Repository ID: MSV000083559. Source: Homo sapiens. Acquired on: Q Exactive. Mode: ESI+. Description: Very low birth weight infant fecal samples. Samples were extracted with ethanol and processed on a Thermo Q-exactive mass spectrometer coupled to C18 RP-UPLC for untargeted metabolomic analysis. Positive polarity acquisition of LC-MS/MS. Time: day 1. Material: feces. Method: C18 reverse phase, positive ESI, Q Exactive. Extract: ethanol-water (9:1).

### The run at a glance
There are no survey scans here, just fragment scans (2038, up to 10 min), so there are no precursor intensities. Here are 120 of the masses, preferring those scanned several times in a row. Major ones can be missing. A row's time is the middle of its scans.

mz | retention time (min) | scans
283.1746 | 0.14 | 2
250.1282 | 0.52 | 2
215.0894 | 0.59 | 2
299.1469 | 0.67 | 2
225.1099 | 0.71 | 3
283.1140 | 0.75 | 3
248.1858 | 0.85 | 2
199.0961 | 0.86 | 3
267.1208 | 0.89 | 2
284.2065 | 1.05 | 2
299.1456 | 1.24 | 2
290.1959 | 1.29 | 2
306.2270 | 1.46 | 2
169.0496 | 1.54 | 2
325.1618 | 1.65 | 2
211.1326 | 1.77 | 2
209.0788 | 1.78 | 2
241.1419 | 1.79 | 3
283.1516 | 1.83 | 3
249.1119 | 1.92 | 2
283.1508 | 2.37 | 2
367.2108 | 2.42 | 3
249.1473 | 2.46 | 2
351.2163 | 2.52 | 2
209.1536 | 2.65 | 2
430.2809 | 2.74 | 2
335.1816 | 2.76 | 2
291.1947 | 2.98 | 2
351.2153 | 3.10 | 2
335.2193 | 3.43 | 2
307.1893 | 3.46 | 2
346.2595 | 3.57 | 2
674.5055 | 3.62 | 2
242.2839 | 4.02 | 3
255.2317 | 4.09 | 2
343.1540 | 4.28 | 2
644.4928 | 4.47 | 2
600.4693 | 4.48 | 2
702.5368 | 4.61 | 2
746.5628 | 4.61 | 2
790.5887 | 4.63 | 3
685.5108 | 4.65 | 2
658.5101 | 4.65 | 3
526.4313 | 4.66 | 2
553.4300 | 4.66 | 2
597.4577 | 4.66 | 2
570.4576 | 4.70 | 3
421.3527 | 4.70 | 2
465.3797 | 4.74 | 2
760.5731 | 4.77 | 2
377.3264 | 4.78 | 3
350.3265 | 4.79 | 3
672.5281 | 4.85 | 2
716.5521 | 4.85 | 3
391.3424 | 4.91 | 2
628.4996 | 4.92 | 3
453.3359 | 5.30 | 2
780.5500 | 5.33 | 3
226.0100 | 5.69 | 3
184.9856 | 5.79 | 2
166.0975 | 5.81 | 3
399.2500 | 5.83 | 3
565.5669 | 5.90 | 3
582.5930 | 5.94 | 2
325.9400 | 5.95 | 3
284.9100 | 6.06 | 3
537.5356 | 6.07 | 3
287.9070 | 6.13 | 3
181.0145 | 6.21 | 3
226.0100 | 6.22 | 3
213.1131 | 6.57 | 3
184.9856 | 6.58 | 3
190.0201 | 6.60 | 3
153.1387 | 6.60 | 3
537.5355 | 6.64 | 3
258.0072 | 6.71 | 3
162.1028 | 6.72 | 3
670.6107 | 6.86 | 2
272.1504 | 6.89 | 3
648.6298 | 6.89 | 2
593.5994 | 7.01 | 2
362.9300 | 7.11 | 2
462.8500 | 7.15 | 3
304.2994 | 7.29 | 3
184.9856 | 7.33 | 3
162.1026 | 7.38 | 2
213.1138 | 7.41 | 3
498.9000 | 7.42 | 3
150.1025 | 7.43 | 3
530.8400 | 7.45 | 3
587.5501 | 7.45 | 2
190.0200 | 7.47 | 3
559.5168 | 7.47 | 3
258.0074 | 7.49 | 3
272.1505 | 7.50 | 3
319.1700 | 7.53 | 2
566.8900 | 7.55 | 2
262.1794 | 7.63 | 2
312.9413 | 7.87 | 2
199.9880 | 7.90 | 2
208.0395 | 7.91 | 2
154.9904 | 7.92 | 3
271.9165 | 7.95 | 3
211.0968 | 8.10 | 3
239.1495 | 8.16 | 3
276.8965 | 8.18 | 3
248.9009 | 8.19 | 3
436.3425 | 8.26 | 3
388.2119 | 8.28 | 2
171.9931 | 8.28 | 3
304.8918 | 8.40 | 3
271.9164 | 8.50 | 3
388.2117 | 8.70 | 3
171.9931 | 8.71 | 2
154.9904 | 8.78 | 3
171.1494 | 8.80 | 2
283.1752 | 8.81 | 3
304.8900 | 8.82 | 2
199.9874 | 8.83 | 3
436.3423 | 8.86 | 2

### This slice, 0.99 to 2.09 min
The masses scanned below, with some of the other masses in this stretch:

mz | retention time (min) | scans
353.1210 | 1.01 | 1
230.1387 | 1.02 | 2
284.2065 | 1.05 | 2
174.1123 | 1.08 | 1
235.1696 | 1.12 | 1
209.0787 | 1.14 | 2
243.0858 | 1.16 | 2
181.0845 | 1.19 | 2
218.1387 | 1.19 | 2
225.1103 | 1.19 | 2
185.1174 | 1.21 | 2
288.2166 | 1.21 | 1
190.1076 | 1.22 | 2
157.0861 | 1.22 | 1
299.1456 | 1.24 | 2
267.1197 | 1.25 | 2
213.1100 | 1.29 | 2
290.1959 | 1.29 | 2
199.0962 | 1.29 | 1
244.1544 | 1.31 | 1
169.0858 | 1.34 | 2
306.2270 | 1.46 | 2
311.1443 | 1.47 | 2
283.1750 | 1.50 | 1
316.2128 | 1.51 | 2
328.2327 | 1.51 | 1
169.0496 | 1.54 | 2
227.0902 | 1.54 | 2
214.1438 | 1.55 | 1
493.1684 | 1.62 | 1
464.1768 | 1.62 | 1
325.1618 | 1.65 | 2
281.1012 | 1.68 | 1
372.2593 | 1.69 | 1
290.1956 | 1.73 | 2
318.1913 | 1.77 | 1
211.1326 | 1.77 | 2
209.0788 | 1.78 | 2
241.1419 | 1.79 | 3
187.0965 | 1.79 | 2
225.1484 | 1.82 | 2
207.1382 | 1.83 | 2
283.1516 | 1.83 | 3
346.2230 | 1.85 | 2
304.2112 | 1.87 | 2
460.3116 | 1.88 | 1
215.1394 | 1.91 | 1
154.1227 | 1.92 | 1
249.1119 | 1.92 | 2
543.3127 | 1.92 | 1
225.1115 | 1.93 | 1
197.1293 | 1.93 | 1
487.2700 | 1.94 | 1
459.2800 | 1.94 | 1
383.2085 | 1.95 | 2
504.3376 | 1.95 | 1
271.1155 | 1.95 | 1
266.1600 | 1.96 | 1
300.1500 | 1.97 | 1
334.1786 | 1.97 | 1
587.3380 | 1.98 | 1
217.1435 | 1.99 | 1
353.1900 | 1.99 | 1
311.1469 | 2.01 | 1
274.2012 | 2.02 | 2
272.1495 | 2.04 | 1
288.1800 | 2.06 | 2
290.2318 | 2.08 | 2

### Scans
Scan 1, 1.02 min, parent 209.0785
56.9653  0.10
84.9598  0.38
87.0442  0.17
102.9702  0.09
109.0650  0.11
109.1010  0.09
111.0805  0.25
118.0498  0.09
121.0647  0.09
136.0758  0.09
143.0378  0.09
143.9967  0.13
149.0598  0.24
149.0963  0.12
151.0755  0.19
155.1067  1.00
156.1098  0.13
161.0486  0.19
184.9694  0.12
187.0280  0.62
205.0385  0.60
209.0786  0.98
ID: Best ion formula, uncertain: C9H14NaO4+. Another ion of the same compound would help confirm this. Much of the strong signal is not assigned to this ion.

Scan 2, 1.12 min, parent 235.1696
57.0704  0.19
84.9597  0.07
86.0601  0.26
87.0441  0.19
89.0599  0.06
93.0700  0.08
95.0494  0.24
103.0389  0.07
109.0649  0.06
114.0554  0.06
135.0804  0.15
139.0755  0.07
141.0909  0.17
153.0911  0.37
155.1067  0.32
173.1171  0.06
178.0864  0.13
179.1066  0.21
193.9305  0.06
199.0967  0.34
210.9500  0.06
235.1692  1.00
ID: Ion C15H23O2+, likely [M+H]+ of C15H22O2; structure open. Confidence 0.90.
Peaks: 57.0704 C4H9+; 87.0441 C4H7O2+; 93.0700 C7H9+; 95.0494 C6H7O+; 109.0649 C7H9O+; 135.0804 C9H11O+; 139.0755 C8H11O2+ (loss of C7H12); 141.0909 C8H13O2+ (loss of C7H10); 153.0911 C9H13O2+ (loss of C6H10); 155.1067 C9H15O2+ (loss of C6H8); 179.1066 C11H15O2+ (loss of C4H8); 235.1692 C15H23O2+ precursor
Structure candidates for C15H22O2 [M+H]+, most likely first: 3,5-Di-tert-butylsalicylaldehyde, CC(C)(C)c1cc(C=O)c(O)c(C(C)(C)C)c1 0.07; 3,5-Ditert-butyl-4-hydroxybenzaldehyde, CC(C)(C)c1cc(C=O)cc(C(C)(C)C)c1O 0.05; something else 0.88

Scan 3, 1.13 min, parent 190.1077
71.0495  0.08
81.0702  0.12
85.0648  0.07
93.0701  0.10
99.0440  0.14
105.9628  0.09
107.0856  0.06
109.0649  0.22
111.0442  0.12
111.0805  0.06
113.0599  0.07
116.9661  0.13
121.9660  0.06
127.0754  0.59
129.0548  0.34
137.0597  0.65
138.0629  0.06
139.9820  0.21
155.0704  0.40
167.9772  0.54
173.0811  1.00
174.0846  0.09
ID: Ion C8H16NO4+, likely [M+NH4]+ of C8H12O4; structure open. Confidence 0.97.
Peaks: 71.0495 C4H7O+; 81.0702 C6H9+; 85.0648 C5H9O+; 93.0701 C7H9+; 99.0440 C5H7O2+ (loss of C3H9NO2); 109.0649 C7H9O+; 111.0442 C6H7O2+; 111.0805 C7H11O+ (loss of CH5NO3); 113.0599 C6H9O2+ (loss of C2H7NO2); 127.0754 C7H11O2+ (loss of CH5NO2); 129.0548 C6H9O3+ (loss of C2H7NO); 137.0597 C8H9O2+ (loss of 2 H2O + NH3); 155.0704 C8H11O3+ (loss of H2O + NH3); 173.0811 C8H13O4+ (loss of NH3)

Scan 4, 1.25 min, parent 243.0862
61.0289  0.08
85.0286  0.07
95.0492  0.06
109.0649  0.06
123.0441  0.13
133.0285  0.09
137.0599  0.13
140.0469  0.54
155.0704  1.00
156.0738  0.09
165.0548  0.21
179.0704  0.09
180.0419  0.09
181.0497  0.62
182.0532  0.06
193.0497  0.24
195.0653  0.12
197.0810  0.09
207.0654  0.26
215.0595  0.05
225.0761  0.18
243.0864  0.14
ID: Ion C11H15O6+, likely [M+H]+ of C11H14O6; structure open. Confidence 0.99.
Peaks: 61.0289 C2H5O2+; 85.0286 C4H5O2+; 95.0492 C6H7O+; 109.0649 C7H9O+; 123.0441 C7H7O2+; 133.0285 C8H5O2+; 137.0599 C8H9O2+; 140.0469 C7H8O3+•; 155.0704 C8H11O3+ (loss of C3H4O3); 165.0548 C9H9O3+ (loss of C2H6O3); 179.0704 C10H11O3+ (loss of CH2O2 + H2O); 181.0497 C9H9O4+ (loss of C2H6O2); 193.0497 C10H9O4+; 195.0653 C10H11O4+ (loss of CH4O2); 197.0810 C10H13O4+ (loss of CH2O2); 207.0654 C11H11O4+ (loss of 2 H2O); 225.0761 C11H13O5+ (loss of H2O); 243.0864 C11H15O6+ precursor
Structure candidates for C11H14O6 [M+H]+, most likely first: 2,3-dihydroxy-1-(4-hydroxy-3,5-dimethoxyphenyl)propan-1-one, COc1cc(C(=O)C(O)CO)cc(OC)c1O 0.48; methyl 2-hydroxy-2-(4-hydroxy-3,5-dimethoxyphenyl)acetate, COC(=O)C(O)c1cc(OC)c(O)c(OC)c1 0.04; something else 0.48

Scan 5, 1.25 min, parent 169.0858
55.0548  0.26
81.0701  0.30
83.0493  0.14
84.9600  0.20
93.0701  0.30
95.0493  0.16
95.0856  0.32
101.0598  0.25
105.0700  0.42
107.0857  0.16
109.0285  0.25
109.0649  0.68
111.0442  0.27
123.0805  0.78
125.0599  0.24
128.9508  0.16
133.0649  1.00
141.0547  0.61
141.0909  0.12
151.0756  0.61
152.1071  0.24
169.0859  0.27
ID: Ion C9H13O3+, likely [M+H]+ of C9H12O3; structure open. Confidence 0.93.
Peaks: 55.0548 C4H7+; 81.0701 C6H9+ (loss of C3H4O3); 83.0493 C5H7O+ (loss of C4H6O2); 93.0701 C7H9+ (loss of C2H4O3); 95.0493 C6H7O+ (loss of C3H6O2); 95.0856 C7H11+ (loss of C2H2O3); 101.0598 C5H9O2+ (loss of C4H4O); 105.0700 C8H9+ (loss of CH2O2 + H2O); 107.0857 C8H11+ (loss of CH2O3); 109.0285 C6H5O2+ (loss of C3H8O); 109.0649 C7H9O+ (loss of C2H4O2); 111.0442 C6H7O2+ (loss of C3H6O); 123.0805 C8H11O+ (loss of CH2O2); 125.0599 C7H9O2+ (loss of C2H4O); 133.0649 C9H9O+ (loss of 2 H2O); 141.0547 C7H9O3+ (loss of C2H4); 141.0909 C8H13O2+ (loss of CO); 151.0756 C9H11O2+ (loss of H2O); 169.0859 C9H13O3+ precursor

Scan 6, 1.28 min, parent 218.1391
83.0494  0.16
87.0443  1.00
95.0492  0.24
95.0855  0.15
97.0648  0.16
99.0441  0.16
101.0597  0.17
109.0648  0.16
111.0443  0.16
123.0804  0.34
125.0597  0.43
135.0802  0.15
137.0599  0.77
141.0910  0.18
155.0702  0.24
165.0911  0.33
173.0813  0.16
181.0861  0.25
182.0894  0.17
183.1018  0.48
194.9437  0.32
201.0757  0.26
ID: Ion C10H20NO4+, likely [M+NH4]+ of C10H16O4; structure open. Confidence 0.91.
Peaks: 83.0494 C5H7O+; 87.0443 C4H7O2+; 95.0492 C6H7O+; 95.0855 C7H11+; 97.0648 C6H9O+; 99.0441 C5H7O2+; 101.0597 C5H9O2+; 109.0648 C7H9O+; 111.0443 C6H7O2+; 123.0804 C8H11O+; 125.0597 C7H9O2+; 135.0802 C9H11O+; 137.0599 C8H9O2+; 141.0910 C8H13O2+ (loss of C2H7NO2); 155.0702 C8H11O3+; 165.0911 C10H13O2+ (loss of 2 H2O + NH3); 173.0813 C8H13O4+ (loss of C2H7N); 183.1018 C10H15O3+ (loss of H2O + NH3)

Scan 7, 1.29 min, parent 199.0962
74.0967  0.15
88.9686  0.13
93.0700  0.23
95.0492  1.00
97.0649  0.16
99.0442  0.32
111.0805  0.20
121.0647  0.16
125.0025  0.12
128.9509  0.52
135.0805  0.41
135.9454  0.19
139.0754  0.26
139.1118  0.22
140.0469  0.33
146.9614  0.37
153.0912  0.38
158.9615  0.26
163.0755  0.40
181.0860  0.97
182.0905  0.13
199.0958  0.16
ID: Ion C10H15O4+, likely [M+H]+ of C10H14O4; structure open. Confidence 0.94.
Peaks: 93.0700 C7H9+; 95.0492 C6H7O+; 97.0649 C6H9O+; 99.0442 C5H7O2+; 111.0805 C7H11O+ (loss of C3H4O3); 121.0647 C8H9O+ (loss of C2H6O3); 135.0805 C9H11O+ (loss of CH2O2 + H2O); 139.0754 C8H11O2+ (loss of C2H4O2); 140.0469 C7H8O3+•; 153.0912 C9H13O2+ (loss of CH2O2); 163.0755 C10H11O2+ (loss of 2 H2O); 181.0860 C10H13O3+ (loss of H2O); 199.0958 C10H15O4+ precursor

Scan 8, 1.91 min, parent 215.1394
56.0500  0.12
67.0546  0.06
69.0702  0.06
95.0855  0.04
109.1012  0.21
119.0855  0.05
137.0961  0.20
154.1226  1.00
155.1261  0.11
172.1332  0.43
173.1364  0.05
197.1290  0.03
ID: Likely Dethiobiotin, CC1NC(=O)NC1CCCCCC(=O)O (C10H18N2O3, [M+H]+). Confidence 0.78.
Peaks: 56.0500 C3H6N+; 67.0546 C5H7+; 69.0702 C5H9+; 95.0855 C7H11+; 109.1012 C8H13+; 119.0855 C9H11+; 137.0961 C9H13O+ (loss of CH6N2O2); 154.1226 C9H16NO+ (loss of CH3NO2); 172.1332 C9H18NO2+ (loss of HNCO)
Structure candidates for C10H18N2O3 [M+H]+, most likely first: Dethiobiotin, CC1NC(=O)NC1CCCCCC(=O)O 0.78; something else 0.22

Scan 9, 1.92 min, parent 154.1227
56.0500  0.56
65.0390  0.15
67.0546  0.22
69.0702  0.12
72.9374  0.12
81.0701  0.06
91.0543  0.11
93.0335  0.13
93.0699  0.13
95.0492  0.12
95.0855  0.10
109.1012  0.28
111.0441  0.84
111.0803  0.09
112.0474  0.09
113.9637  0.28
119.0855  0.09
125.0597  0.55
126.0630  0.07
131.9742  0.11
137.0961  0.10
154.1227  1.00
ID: The ion is C9H16NO+.

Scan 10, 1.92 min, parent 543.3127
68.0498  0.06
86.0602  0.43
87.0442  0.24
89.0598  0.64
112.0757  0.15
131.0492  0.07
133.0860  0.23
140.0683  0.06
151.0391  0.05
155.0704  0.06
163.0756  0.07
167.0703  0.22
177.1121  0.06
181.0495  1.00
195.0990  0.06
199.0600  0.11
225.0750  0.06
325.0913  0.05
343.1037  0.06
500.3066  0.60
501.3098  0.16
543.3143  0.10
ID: Losses from the precursor: HNCO to 500.3066. Low-mass fragments fit 89.0598 C4H9O2+, 87.0442 C4H7O2+, 86.0602 C4H8NO+, 68.0498 C4H6N+. Commonly read as 89.0598 (polyethylene glycol unit), though other structures fit. Tentative formulas, best first: C27H47N2O7S+, score 0.17. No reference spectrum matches.

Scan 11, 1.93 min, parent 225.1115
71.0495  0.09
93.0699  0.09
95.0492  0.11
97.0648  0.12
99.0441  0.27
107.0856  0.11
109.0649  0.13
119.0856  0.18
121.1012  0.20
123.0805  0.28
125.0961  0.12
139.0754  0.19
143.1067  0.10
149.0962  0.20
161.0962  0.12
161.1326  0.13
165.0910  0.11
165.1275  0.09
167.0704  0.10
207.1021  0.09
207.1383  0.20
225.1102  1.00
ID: Losses from the precursor: H2O to 207.1021, C2H4O2 to 165.0910, CH2O2 + H2O to 161.0962, C5H8O4 to 93.0699. Low-mass fragments fit 121.1012 C9H13+, 119.0856 C9H11+, 107.0856 C8H11+, 93.0699 C7H9+. No confident formula. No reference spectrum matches.

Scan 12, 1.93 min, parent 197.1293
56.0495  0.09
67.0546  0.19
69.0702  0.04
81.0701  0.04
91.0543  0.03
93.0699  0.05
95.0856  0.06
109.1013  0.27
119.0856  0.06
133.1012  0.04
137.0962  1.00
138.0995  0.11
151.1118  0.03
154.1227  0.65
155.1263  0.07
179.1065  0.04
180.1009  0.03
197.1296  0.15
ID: Elutes with scan 8, and the two masses fit one molecule, C10H18N2O3, as [M+H]+ there and [M+H-H2O]+ here. That would make the ion C10H17N2O2+.
Peaks: 56.0495 C3H6N+; 67.0546 C5H7+; 69.0702 C5H9+; 81.0701 C6H9+; 93.0699 C7H9+; 95.0856 C7H11+; 109.1013 C8H13+ (loss of C2H4N2O2); 119.0856 C9H11+ (loss of CH6N2O2); 137.0962 C9H13O+ (loss of CH4N2O); 154.1227 C9H16NO+ (loss of HNCO); 197.1296 C10H17N2O2+ precursor

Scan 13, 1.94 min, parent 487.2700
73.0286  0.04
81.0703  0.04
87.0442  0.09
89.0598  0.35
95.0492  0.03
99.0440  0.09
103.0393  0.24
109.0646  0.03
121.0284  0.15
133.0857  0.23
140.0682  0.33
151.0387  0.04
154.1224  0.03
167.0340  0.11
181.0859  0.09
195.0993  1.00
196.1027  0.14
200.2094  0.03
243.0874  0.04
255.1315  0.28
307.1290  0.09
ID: Low-mass fragments fit 103.0393 C4H7O3+, 89.0598 C4H9O2+, 87.0442 C4H7O2+. Commonly read as 89.0598 (polyethylene glycol unit), though other structures fit. No confident formula. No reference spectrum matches.

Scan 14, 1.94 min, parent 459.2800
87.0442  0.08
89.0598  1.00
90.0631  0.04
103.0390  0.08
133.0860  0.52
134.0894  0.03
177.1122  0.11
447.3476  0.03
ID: Likely decaethylene glycol, OCCOCCOCCOCCOCCOCCOCCOCCOCCOCCO (C20H42O11, [M+H]+). Confidence 0.77.
Peaks: 87.0442 C4H7O2+; 89.0598 C4H9O2+; 103.0390 C4H7O3+; 133.0860 C6H13O3+; 177.1122 C8H17O4+
Structure candidates for C20H42O11 [M+H]+, most likely first: decaethylene glycol, OCCOCCOCCOCCOCCOCCOCCOCCOCCOCCO 0.77; something else 0.23

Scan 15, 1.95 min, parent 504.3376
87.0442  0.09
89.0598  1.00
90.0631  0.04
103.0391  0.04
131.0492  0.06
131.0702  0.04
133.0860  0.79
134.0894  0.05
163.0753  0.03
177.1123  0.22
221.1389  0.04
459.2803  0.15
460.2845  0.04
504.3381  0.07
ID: [M+NH4]+ of C22H46O11; best candidate, uncertain: CCOCCOCCOCCOCCOCCOCCOCCOCCOCCOCCO. Confidence 0.63.
Peaks: 87.0442 C4H7O2+; 89.0598 C4H9O2+; 103.0391 C4H7O3+; 131.0492 C9H7O+; 133.0860 C6H13O3+; 177.1123 C8H17O4+; 221.1389 C10H21O5+; 459.2803 C20H43O11+ (loss of C2H7N); 504.3381 C22H50NO11+ precursor
Structure candidates for C22H46O11 [M+NH4]+, most likely first: CCOCCOCCOCCOCCOCCOCCOCCOCCOCCOCCO 0.63; OCCOCCOCCOCCOCCCCOCCOCCOCCOCCOCCO 0.03; something else 0.34

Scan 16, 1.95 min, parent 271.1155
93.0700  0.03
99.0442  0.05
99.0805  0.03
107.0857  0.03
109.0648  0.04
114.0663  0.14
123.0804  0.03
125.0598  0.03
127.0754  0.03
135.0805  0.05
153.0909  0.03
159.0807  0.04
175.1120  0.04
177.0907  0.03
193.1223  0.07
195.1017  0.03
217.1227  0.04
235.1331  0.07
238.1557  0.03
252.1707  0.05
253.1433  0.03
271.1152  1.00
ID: Best ion formula, uncertain: C11H20NaO6+. The call may need more than this one scan. Confidence 0.56.
Peaks: 93.0700 C7H9+; 99.0442 C5H7O2+; 99.0805 C6H11O+; 107.0857 C8H11+; 109.0648 C7H9O+; 123.0804 C8H11O+; 125.0598 C7H9O2+; 127.0754 C7H11O2+; 135.0805 C9H11O+; 153.0909 C9H13O2+; 177.0907 C11H13O2+; 195.1017 C11H15O3+; 271.1152 C11H20NaO6+ precursor

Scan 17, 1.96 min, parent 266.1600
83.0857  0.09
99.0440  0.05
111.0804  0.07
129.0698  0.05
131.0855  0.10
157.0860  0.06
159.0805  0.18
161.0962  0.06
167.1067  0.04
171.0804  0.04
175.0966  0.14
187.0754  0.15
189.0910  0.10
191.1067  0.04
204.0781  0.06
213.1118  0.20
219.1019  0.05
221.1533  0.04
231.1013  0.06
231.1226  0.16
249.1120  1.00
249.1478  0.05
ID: The ion is C11H24NO6+. Much of the strong signal is not assigned to this ion.

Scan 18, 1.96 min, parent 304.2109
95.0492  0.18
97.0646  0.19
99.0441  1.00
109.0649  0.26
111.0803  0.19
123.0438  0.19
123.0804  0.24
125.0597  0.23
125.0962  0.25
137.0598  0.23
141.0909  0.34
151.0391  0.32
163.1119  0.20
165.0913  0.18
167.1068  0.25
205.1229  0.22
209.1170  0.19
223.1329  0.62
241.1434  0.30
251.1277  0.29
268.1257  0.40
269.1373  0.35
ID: No confident formula. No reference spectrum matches.

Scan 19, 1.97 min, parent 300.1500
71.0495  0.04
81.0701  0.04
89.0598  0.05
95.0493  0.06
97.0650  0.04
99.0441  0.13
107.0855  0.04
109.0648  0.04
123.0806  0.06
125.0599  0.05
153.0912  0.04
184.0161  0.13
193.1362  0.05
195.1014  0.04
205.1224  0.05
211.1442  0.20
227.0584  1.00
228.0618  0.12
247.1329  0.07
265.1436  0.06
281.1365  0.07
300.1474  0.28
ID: Likely Metoclopramide, CCN(CC)CCNC(=O)c1cc(Cl)c(N)cc1OC (C14H22ClN3O2, [M+H]+). Confidence 0.79.
Peaks: 71.0495 C4H7O+; 81.0701 C6H9+; 95.0493 C6H7O+; 97.0650 C6H9O+; 99.0441 C5H7O2+; 109.0648 C7H9O+; 123.0806 C8H11O+; 125.0599 C7H9O2+; 184.0161 C8H7ClNO2+; 205.1224 C13H17O2+ (loss of CH6ClN3); 211.1442 C11H19N2O2+ (loss of C3H4ClN); 227.0584 C10H12ClN2O2+ (loss of C4H11N); 300.1474 C14H23ClN3O2+ precursor
Structure candidates for C14H22ClN3O2 [M+H]+, most likely first: Metoclopramide, CCN(CC)CCNC(=O)c1cc(Cl)c(N)cc1OC 0.79; something else 0.21

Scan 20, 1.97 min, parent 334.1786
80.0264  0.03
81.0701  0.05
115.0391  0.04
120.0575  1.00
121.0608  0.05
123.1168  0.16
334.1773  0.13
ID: Ion C16H29ClNO4+, likely [M+H]+ of C16H28ClNO4; structure open. This scan alone may not settle the call. Confidence 0.71.
Peaks: 81.0701 C6H9+; 120.0575 C5H11ClN+; 123.1168 C9H15+; 334.1773 C16H29ClNO4+ precursor

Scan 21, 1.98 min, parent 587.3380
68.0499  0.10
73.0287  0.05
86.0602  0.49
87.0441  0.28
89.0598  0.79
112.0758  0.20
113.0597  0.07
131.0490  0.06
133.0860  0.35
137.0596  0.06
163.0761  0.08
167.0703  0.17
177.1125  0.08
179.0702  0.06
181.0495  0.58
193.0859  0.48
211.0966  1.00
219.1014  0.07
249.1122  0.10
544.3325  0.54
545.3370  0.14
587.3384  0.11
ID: Losses from the precursor: HNCO to 544.3325. Low-mass fragments fit 89.0598 C4H9O2+, 87.0441 C4H7O2+, 86.0602 C4H8NO+, 73.0287 C3H5O2+, 68.0499 C4H6N+. Commonly read as 89.0598 (polyethylene glycol unit), though other structures fit. No confident formula. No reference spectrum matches.

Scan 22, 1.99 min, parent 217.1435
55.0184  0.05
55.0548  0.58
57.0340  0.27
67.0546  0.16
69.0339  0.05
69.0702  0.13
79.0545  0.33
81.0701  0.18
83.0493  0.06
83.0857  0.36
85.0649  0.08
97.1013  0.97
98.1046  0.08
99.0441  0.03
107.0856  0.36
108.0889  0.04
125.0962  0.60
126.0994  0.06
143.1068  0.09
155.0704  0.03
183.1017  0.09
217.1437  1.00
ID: A weak lead: MG 8:0;O, C11H22O5, [M+H-H2O]+. Confidence 0.78.
Peaks: 55.0184 C3H3O+; 55.0548 C4H7+; 57.0340 C3H5O+; 67.0546 C5H7+; 69.0339 C4H5O+; 69.0702 C5H9+; 79.0545 C6H7+; 81.0701 C6H9+; 83.0493 C5H7O+; 83.0857 C6H11+; 85.0649 C5H9O+; 97.1013 C7H13+; 107.0856 C8H11+; 125.0962 C8H13O+ (loss of C3H8O3); 143.1068 C8H15O2+ (loss of C3H6O2); 183.1017 C10H15O3+; 217.1437 C11H21O4+ precursor

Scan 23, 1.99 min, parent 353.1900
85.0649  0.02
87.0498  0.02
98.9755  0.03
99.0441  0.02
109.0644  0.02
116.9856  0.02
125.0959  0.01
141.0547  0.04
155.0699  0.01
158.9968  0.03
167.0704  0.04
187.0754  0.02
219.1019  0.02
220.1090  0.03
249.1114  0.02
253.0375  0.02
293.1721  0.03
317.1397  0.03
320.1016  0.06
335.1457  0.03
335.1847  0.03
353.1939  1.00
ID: No confident formula. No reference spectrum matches.

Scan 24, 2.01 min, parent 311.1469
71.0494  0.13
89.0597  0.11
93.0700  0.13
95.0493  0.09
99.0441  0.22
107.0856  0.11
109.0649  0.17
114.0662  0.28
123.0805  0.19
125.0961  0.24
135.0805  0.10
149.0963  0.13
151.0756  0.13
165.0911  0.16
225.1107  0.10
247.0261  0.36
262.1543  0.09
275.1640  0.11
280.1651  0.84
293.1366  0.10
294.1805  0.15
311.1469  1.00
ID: Ion C14H24NaO6+, likely [M+Na]+ of C14H24O6; structure open. This scan alone may not settle the call. Confidence 0.89.
Peaks: 71.0494 C4H7O+; 89.0597 C4H9O2+; 93.0700 C7H9+; 95.0493 C6H7O+; 99.0441 C5H7O2+; 107.0856 C8H11+; 109.0649 C7H9O+; 123.0805 C8H11O+; 125.0961 C8H13O+; 135.0805 C9H11O+; 149.0963 C10H13O+; 151.0756 C9H11O2+; 165.0911 C10H13O2+; 293.1366 C14H22NaO5+ (loss of H2O); 311.1469 C14H24NaO6+ precursor
Structure candidates for C14H24O6 [M+Na]+, most likely first: 3,10-dihydroxy-4,9-dimethyldodec-6-enedioic acid, CC(CC=CCC(C)C(O)CC(=O)O)C(O)CC(=O)O 0.24; something else 0.76

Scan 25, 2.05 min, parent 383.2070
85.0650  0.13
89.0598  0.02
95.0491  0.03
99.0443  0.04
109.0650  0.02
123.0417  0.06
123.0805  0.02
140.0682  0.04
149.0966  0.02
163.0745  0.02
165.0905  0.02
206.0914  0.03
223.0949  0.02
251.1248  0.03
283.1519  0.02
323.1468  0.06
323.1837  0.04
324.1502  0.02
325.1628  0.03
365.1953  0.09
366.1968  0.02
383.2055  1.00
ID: Best ion formula, uncertain: C18H32NaO7+. This scan alone may not settle the call. Confidence 0.57.
Peaks: 85.0650 C5H9O+; 89.0598 C4H9O2+; 95.0491 C6H7O+; 99.0443 C5H7O2+; 109.0650 C7H9O+; 123.0417 C5H8NaO2+; 123.0805 C8H11O+; 149.0966 C10H13O+; 163.0745 C10H11O2+; 165.0905 C10H13O2+; 223.0949 C10H16NaO4+; 251.1248 C12H20NaO4+; 283.1519 C13H24NaO5+; 323.1468 C15H24NaO6+ (loss of C3H8O); 323.1837 C16H28NaO5+ (loss of C2H4O2); 365.1953 C18H30NaO6+ (loss of H2O); 383.2055 C18H32NaO7+ precursor

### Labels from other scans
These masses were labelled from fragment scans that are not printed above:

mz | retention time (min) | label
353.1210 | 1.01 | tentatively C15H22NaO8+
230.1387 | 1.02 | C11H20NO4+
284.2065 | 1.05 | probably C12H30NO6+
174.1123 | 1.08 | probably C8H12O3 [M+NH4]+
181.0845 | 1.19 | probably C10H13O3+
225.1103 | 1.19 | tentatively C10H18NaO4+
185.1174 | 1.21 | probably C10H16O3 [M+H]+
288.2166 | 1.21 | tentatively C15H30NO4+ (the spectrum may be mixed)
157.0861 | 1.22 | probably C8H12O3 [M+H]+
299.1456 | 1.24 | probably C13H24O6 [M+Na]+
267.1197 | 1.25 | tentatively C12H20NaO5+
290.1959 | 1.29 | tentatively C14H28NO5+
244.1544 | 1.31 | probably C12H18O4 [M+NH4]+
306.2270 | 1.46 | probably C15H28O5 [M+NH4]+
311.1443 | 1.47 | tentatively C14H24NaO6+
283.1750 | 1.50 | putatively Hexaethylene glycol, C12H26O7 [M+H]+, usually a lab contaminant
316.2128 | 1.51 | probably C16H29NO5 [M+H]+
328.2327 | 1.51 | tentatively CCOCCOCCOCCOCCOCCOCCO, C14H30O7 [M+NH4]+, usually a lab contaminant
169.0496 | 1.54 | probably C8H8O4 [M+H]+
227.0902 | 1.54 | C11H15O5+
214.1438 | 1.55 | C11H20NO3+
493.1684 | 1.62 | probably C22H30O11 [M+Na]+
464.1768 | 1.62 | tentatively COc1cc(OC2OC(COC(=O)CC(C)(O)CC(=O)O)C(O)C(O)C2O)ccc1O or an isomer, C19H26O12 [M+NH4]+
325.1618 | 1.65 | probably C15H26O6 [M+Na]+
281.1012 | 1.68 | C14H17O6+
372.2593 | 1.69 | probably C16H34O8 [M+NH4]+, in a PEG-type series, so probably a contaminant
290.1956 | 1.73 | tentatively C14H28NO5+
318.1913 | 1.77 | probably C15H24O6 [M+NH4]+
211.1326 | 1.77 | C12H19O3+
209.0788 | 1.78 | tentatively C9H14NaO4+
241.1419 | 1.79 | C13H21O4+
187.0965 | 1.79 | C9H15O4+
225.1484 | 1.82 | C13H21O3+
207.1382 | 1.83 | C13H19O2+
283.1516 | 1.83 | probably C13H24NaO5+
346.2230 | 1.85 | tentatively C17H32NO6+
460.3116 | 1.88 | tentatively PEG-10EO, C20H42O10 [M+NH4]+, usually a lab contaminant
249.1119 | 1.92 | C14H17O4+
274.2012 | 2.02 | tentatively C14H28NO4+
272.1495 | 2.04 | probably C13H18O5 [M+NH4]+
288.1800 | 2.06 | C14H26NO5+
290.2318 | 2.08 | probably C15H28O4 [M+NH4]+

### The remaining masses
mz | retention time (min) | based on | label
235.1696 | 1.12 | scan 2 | probably C15H22O2 [M+H]+
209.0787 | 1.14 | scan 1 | tentatively C9H14NaO4+ (the spectrum may be mixed)
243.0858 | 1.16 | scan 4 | probably C11H14O6 [M+H]+
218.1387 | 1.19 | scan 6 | probably C10H16O4 [M+NH4]+
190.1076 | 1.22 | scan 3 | probably C8H12O4 [M+NH4]+
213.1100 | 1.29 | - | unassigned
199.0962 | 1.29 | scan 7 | probably C10H14O4 [M+H]+
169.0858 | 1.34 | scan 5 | probably C9H12O3 [M+H]+
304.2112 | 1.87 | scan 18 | unassigned
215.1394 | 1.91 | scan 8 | likely Dethiobiotin, C10H18N2O3 [M+H]+
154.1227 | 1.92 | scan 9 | probably C9H16NO+
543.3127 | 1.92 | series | probably a PEG-type polymer or detergent, one of a series with steps of C2H4O
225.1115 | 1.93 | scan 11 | unassigned
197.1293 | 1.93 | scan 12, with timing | probably [M+H-H2O]+ of the molecule that gives 215.1394 (likely Dethiobiotin)
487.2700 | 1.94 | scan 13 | unassigned
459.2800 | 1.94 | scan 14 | likely decaethylene glycol, C20H42O11 [M+H]+, usually a lab contaminant
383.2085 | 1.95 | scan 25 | tentatively C18H32NaO7+
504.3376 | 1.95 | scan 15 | tentatively CCOCCOCCOCCOCCOCCOCCOCCOCCOCCOCCO, C22H46O11 [M+NH4]+, usually a lab contaminant
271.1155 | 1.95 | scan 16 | tentatively C11H20NaO6+
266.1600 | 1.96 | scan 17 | probably C11H24NO6+ (the spectrum may be mixed)
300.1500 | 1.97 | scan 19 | likely Metoclopramide, C14H22ClN3O2 [M+H]+
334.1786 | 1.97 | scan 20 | probably C16H28ClNO4 [M+H]+
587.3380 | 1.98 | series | probably a PEG-type polymer or detergent, one of a series with steps of C2H4O
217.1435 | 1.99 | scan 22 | tentatively MG 8:0;O, C11H22O5 [M+H-H2O]+
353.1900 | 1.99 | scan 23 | unassigned
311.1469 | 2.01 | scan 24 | probably C14H24O6 [M+Na]+

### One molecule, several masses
- At 1.91 min, 2 masses probably come from one molecule, likely Dethiobiotin (C10H18N2O3): 215.1394 [M+H]+ and 197.1293 [M+H-H2O]+.